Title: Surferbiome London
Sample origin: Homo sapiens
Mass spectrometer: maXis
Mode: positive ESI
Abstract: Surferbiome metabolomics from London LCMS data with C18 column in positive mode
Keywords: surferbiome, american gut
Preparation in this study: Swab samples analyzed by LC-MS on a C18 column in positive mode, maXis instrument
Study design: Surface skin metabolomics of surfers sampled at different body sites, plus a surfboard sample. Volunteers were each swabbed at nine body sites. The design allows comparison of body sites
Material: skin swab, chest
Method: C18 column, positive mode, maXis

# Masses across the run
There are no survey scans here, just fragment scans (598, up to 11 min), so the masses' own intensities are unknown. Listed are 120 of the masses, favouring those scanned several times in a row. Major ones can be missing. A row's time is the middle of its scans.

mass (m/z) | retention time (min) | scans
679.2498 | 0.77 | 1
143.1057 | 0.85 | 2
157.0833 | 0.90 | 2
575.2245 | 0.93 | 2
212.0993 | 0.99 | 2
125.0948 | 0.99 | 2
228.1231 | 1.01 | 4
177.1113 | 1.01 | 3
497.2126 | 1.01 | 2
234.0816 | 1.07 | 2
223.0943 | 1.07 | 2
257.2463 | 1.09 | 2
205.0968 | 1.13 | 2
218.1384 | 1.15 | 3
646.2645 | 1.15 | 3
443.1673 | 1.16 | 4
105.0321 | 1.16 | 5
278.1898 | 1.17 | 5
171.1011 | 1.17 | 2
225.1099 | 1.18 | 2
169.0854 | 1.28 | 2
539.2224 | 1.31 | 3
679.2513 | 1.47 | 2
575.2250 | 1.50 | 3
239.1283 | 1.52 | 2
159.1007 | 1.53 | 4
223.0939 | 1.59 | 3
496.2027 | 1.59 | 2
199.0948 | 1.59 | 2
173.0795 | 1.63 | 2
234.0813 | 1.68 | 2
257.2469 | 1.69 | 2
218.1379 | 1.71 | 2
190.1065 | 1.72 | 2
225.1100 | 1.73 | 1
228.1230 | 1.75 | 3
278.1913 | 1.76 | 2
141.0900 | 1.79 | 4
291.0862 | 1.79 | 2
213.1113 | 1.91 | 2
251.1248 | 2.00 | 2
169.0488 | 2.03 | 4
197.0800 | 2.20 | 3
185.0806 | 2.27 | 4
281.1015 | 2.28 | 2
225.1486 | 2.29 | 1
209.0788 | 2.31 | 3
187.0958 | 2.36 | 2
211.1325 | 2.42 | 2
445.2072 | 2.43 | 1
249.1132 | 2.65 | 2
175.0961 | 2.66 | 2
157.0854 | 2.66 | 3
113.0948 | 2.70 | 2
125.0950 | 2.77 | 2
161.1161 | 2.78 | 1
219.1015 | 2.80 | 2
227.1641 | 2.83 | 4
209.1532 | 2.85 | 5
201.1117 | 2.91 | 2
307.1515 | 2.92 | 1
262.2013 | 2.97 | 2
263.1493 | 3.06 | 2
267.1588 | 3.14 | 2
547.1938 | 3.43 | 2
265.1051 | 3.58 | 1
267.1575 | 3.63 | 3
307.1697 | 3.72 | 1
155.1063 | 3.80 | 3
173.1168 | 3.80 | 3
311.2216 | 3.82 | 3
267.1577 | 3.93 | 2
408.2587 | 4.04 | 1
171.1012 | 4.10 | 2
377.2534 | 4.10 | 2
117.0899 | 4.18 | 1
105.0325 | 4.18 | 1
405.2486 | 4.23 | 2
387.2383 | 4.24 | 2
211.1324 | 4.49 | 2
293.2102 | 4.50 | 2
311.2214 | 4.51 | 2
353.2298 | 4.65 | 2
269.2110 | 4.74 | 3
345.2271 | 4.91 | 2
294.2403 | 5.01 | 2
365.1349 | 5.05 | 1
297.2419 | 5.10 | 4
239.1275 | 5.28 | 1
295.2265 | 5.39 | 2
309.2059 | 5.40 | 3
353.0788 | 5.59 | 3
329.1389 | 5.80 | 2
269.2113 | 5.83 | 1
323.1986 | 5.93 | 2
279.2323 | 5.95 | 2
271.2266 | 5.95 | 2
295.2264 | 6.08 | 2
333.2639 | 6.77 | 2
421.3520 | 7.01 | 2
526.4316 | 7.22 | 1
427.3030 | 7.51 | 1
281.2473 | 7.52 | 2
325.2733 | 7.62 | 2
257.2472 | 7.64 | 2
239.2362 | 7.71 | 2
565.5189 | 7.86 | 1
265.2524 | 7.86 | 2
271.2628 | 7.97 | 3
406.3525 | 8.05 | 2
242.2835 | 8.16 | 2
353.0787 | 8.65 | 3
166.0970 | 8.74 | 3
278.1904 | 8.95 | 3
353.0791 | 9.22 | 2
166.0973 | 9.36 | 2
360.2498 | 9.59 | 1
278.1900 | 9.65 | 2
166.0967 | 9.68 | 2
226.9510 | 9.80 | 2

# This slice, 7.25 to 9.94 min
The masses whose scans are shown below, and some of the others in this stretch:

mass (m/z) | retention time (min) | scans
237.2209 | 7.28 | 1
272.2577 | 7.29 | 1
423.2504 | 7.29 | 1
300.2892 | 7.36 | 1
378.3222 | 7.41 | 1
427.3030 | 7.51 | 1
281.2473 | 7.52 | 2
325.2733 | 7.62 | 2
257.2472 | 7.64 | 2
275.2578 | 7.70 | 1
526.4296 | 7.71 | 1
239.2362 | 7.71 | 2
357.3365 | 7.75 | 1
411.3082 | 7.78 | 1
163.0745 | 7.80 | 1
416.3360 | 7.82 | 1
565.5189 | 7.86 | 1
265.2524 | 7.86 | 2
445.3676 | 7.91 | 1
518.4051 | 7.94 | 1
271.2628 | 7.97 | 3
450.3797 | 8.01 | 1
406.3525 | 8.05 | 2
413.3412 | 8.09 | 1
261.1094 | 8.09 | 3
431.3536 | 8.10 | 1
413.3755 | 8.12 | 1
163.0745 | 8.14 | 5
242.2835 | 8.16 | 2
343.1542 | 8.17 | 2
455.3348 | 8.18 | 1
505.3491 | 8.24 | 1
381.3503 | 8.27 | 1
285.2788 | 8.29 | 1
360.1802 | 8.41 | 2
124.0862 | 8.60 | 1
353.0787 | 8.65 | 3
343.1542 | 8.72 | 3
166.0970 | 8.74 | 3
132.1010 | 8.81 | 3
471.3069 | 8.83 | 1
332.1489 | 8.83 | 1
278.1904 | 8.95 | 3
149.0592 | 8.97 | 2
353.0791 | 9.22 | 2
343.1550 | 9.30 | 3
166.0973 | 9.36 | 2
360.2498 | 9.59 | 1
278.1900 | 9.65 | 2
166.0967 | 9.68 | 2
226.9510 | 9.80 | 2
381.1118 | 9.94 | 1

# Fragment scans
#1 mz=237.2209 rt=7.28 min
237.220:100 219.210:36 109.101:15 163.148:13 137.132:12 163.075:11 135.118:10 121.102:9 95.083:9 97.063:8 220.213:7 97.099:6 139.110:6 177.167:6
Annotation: The ion is C16H29O+.
Peak formulas, by exact mass: m/z 109.101 C8H13+ (C8H16O lost); m/z 121.102 C9H13+ (C7H16O lost); m/z 137.132 C10H17+ (C6H12O lost); m/z 139.110 C9H15O+ (C7H14 lost); m/z 163.148 C12H19+ (C4H10O lost); m/z 219.210 C16H27+ (H2O lost); m/z 237.220 C16H29O+ precursor
Chance of each structure for C16H28O [M+H]+: Ambroxide, CC1(C)CCCC2(C)C1CCC1(C)OCCC12, p=0.23; Isobornyl cyclohexanol, CC1C2CC(CC2C2CCCC(O)C2)C1(C)C, p=0.08; other, p=0.69

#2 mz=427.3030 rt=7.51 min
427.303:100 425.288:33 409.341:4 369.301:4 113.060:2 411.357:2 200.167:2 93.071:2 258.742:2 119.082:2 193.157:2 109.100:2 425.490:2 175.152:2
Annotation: Low-mass fragments fit 113.060 C6H9O2+, 109.100 C8H13+.

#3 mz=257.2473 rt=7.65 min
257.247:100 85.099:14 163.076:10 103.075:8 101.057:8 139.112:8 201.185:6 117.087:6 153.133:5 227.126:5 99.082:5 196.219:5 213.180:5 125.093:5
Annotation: The ion is C16H33O2+.

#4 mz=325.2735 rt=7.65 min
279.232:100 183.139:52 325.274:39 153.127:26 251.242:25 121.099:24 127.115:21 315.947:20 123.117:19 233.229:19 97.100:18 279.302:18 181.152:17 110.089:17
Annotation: The ion is C20H37O3+.

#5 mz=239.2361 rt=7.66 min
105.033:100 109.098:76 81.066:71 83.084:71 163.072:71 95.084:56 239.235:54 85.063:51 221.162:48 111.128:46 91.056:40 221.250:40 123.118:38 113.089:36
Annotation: The ion is C16H31O+. A better scan would help confirm this. Much of the strong signal is not assigned to this ion.

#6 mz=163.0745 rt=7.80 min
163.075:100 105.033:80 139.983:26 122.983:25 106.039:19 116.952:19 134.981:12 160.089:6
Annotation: The ion is C10H11O2+. Possibly formed in the source.

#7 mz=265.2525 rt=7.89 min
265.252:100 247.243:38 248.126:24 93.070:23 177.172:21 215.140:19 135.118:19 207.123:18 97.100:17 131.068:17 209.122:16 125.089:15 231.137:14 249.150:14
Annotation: Tentative composition C18H33O+.

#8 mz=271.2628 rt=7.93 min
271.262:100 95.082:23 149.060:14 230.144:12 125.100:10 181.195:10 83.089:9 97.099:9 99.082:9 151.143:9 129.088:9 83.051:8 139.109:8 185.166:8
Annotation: Tentative composition C17H35O2+.

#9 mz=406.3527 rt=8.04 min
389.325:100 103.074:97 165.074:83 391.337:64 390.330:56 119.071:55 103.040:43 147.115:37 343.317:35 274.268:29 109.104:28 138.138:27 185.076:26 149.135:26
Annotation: Tentative composition C22H48NO5+.

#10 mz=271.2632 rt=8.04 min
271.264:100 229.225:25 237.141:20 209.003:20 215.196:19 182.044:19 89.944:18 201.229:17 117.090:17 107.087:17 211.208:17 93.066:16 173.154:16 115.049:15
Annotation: Ion C17H35O2+, likely [M+H]+ of C17H34O2; structure open. Much of the strong signal is not assigned to this ion.

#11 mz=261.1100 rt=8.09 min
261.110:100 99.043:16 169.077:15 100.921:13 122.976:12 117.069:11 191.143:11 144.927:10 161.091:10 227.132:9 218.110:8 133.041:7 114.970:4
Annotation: The ion is C13H18NaO4+. This ion alone may not settle the call.

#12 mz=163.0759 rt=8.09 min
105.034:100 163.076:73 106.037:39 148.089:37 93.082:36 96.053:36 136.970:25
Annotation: Tentative composition C10H11O2+. Possibly formed in the source.

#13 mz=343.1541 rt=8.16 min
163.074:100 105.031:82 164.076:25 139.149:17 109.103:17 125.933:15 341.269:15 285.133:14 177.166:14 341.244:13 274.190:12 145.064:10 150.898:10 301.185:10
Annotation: [M+H]+ of C20H22O5; probably Di(propylene glycol) dibenzoate, CC(COCC(C)OC(=O)c1ccccc1)OC(=O)c1ccccc1 or a near isomer. Much of the strong signal is not assigned to this ion.

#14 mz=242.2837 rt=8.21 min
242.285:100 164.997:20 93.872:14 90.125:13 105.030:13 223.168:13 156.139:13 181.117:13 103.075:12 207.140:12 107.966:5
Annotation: Tentative composition C16H36N+. A better scan would help confirm this.

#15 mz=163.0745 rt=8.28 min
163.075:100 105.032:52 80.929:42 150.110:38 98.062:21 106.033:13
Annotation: Tentative composition C10H11O2+. A better scan would help confirm this.

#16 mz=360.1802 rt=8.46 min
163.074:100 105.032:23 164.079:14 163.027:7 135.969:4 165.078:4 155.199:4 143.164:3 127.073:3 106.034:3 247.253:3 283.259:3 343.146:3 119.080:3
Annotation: The ion is C20H26NO5+. A better scan would help confirm this.
Peak formulas, by exact mass: m/z 163.074 C10H11O2+ (C10H15NO3 lost)

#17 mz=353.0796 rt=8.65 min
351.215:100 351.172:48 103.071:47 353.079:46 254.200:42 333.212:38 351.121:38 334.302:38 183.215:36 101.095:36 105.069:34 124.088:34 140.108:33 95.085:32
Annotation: Low-mass fragments fit 105.069 C8H9+, 95.085 C7H11+.

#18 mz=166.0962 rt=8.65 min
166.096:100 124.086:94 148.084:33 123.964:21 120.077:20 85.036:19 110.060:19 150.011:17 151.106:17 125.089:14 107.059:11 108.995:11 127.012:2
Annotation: Precursor loses H2O to 148.084. Low-mass fragments fit 110.060 C6H8NO+.

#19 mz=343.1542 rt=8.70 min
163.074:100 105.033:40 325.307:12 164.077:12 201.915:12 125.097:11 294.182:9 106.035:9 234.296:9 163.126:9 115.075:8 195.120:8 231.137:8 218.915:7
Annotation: The ion is C20H23O5+. Much of the strong signal is not assigned to this ion.

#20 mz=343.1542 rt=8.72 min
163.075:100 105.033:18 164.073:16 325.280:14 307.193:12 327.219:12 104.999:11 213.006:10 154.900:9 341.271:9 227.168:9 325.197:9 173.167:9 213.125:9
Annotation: [M+H]+ of C20H22O5; probably Di(propylene glycol) dibenzoate, CC(COCC(C)OC(=O)c1ccccc1)OC(=O)c1ccccc1 or a near isomer.
Peak formulas, by exact mass: m/z 105.033 C7H5O+; m/z 163.075 C10H11O2+ (C10H12O3 lost)
Chance of each structure for C20H22O5 [M+H]+: Di(propylene glycol) dibenzoate, CC(COCC(C)OC(=O)c1ccccc1)OC(=O)c1ccccc1, p=0.43; 3-(3-benzoyloxypropoxy)propyl benzoate, O=C(OCCCOCCCOC(=O)c1ccccc1)c1ccccc1, p=0.05; 2-(2-benzoyloxypropoxy)propyl benzoate, CC(COC(=O)c1ccccc1)OCC(C)OC(=O)c1ccccc1, p=0.05; other, p=0.47

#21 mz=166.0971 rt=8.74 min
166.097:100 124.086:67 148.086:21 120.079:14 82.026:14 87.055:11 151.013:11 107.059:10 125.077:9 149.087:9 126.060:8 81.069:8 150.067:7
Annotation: Tentative composition C8H12N3O+. A better scan would help confirm this.
Peak formulas, by exact mass: m/z 81.069 C6H9+ (C2H3N3O lost); m/z 87.055 C3H7N2O+ (C5H5N lost); m/z 107.059 C6H7N2+ (C2H5NO lost); m/z 124.086 C6H10N3+ (C2H2O lost); m/z 148.086 C8H10N3+ (H2O lost); m/z 166.097 C8H12N3O+ precursor

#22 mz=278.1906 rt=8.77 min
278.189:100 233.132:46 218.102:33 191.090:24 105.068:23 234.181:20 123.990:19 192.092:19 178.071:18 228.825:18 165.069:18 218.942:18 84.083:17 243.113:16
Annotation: The ion is C20H24N+. Much of the strong signal is not assigned to this ion.

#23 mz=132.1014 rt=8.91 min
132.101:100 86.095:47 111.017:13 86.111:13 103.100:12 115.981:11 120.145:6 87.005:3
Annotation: Tentative composition C6H14NO2+.
Peak formulas, by exact mass: m/z 86.095 C5H12N+ (CH2O2 lost); m/z 132.101 C6H14NO2+ precursor

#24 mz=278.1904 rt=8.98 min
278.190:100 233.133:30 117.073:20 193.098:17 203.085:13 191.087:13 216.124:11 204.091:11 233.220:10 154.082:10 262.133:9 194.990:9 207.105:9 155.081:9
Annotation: Tentative composition C20H24N+.

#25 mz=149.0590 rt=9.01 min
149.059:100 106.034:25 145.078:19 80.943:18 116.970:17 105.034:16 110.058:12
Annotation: Tentative composition C9H9O2+. A better scan would help confirm this.

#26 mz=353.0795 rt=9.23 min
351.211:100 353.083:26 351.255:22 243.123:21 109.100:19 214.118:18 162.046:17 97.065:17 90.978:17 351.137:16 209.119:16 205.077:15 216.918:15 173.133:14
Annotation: Low-mass fragments fit 109.100 C8H13+, 97.065 C6H9O+.

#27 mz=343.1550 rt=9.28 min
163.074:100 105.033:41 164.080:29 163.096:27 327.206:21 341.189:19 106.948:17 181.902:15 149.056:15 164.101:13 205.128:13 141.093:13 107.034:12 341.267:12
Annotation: [M+H]+ of C20H22O5; probably Di(propylene glycol) dibenzoate, CC(COCC(C)OC(=O)c1ccccc1)OC(=O)c1ccccc1 or a near isomer. Much of the strong signal is not assigned to this ion.

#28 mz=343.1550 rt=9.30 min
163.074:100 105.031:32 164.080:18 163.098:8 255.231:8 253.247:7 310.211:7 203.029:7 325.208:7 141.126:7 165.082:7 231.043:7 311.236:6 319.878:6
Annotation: [M+H]+ of C20H22O5; probably Di(propylene glycol) dibenzoate, CC(COCC(C)OC(=O)c1ccccc1)OC(=O)c1ccccc1 or a near isomer.
Peak formulas, by exact mass: m/z 141.126 C9H17O+; m/z 163.074 C10H11O2+ (C10H12O3 lost)
Chance of each structure for C20H22O5 [M+H]+: Di(propylene glycol) dibenzoate, CC(COCC(C)OC(=O)c1ccccc1)OC(=O)c1ccccc1, p=0.45; 2-(2-benzoyloxypropoxy)propyl benzoate, CC(COC(=O)c1ccccc1)OCC(C)OC(=O)c1ccccc1, p=0.08; 3-(3-benzoyloxypropoxy)propyl benzoate, O=C(OCCCOCCCOC(=O)c1ccccc1)c1ccccc1, p=0.06; other, p=0.41

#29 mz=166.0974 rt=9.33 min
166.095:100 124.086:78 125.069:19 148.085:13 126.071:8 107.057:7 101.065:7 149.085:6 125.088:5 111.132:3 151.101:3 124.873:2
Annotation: Precursor loses C2H2O to 124.086. Low-mass fragments fit 124.086 C6H10N3+. Ranked ion formulas (unconfirmed): C8H12N3O+, score 0.36.

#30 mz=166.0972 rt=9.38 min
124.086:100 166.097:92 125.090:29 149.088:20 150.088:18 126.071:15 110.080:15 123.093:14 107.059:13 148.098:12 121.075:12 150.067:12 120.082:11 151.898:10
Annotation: Tentative composition C8H12N3O+. A better scan would help confirm this.

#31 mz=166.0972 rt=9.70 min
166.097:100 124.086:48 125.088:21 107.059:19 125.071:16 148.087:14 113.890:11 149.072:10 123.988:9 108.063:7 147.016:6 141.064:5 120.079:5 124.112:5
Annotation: The ion is C8H12N3O+. A better scan would help confirm this.
Peak formulas, by exact mass: m/z 107.059 C6H7N2+ (C2H5NO lost); m/z 124.086 C6H10N3+ (C2H2O lost); m/z 125.071 C6H9N2O+ (C2H3N lost); m/z 148.087 C8H10N3+ (H2O lost); m/z 166.097 C8H12N3O+ precursor

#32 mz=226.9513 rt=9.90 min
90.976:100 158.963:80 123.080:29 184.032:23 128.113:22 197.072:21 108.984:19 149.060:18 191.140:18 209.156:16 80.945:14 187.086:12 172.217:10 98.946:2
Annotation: Reads as salt cluster ion. A better scan would help confirm this.

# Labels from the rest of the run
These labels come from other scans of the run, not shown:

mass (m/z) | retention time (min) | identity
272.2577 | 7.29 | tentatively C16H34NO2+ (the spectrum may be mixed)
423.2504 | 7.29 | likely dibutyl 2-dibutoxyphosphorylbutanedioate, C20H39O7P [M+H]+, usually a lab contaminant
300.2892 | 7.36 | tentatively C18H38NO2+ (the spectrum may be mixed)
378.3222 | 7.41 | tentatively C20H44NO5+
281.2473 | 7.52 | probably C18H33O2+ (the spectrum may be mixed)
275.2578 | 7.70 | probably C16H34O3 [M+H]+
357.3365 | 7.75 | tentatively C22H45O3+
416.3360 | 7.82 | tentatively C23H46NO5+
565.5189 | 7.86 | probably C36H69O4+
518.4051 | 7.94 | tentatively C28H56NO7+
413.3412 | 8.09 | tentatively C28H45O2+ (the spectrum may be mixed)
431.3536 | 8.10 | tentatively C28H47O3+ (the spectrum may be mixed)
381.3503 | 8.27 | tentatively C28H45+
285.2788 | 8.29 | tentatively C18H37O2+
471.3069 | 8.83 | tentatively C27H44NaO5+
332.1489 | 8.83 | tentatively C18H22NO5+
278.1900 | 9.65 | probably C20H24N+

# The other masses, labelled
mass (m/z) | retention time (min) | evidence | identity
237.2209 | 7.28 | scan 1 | C16H29O+
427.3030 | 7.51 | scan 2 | unassigned
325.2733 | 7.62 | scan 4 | probably C20H37O3+
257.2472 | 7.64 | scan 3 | probably C16H33O2+
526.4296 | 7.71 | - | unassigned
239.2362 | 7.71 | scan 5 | probably C16H31O+ (the spectrum may be mixed)
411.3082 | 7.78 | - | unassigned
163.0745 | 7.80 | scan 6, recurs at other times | probably C10H11O2+ (perhaps background, or a peak's tail)
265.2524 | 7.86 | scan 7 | tentatively C18H33O+
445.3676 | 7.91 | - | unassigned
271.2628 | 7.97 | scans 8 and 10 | probably C17H34O2 [M+H]+ (the spectrum may be mixed)
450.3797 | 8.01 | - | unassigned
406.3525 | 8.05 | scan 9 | tentatively C22H48NO5+
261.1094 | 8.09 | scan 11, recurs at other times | probably C13H18NaO4+ (perhaps background, or a peak's tail)
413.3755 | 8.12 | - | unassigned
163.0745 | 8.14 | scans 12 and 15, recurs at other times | tentatively C10H11O2+ (perhaps background, or a peak's tail)
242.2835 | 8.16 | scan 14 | tentatively C16H36N+
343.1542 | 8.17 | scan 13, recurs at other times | likely Di(propylene glycol) dibenzoate or an isomer, C20H22O5 [M+H]+ (the spectrum may be mixed), usually a lab contaminant (perhaps background, or a peak's tail)
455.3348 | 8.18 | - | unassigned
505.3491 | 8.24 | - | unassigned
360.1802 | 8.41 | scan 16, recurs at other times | probably C20H26NO5+ (perhaps background, or a peak's tail)
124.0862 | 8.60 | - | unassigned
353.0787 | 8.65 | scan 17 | unassigned
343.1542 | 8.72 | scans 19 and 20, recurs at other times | likely Di(propylene glycol) dibenzoate or an isomer, C20H22O5 [M+H]+, usually a lab contaminant (perhaps background, or a peak's tail)
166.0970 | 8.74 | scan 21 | tentatively C8H12N3O+
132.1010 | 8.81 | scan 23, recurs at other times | tentatively C6H14NO2+ (perhaps background, or a peak's tail)
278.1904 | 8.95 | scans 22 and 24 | probably C20H24N+ (the spectrum may be mixed)
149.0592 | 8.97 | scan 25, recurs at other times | tentatively C9H9O2+ (perhaps background, or a peak's tail)
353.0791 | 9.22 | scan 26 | unassigned
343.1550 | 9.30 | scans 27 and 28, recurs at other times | likely Di(propylene glycol) dibenzoate or an isomer, C20H22O5 [M+H]+ (the spectrum may be mixed), usually a lab contaminant (perhaps background, or a peak's tail)
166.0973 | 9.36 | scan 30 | tentatively C8H12N3O+
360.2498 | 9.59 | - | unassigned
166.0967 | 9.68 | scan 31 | probably C8H12N3O+
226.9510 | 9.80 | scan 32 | probably a salt cluster ion
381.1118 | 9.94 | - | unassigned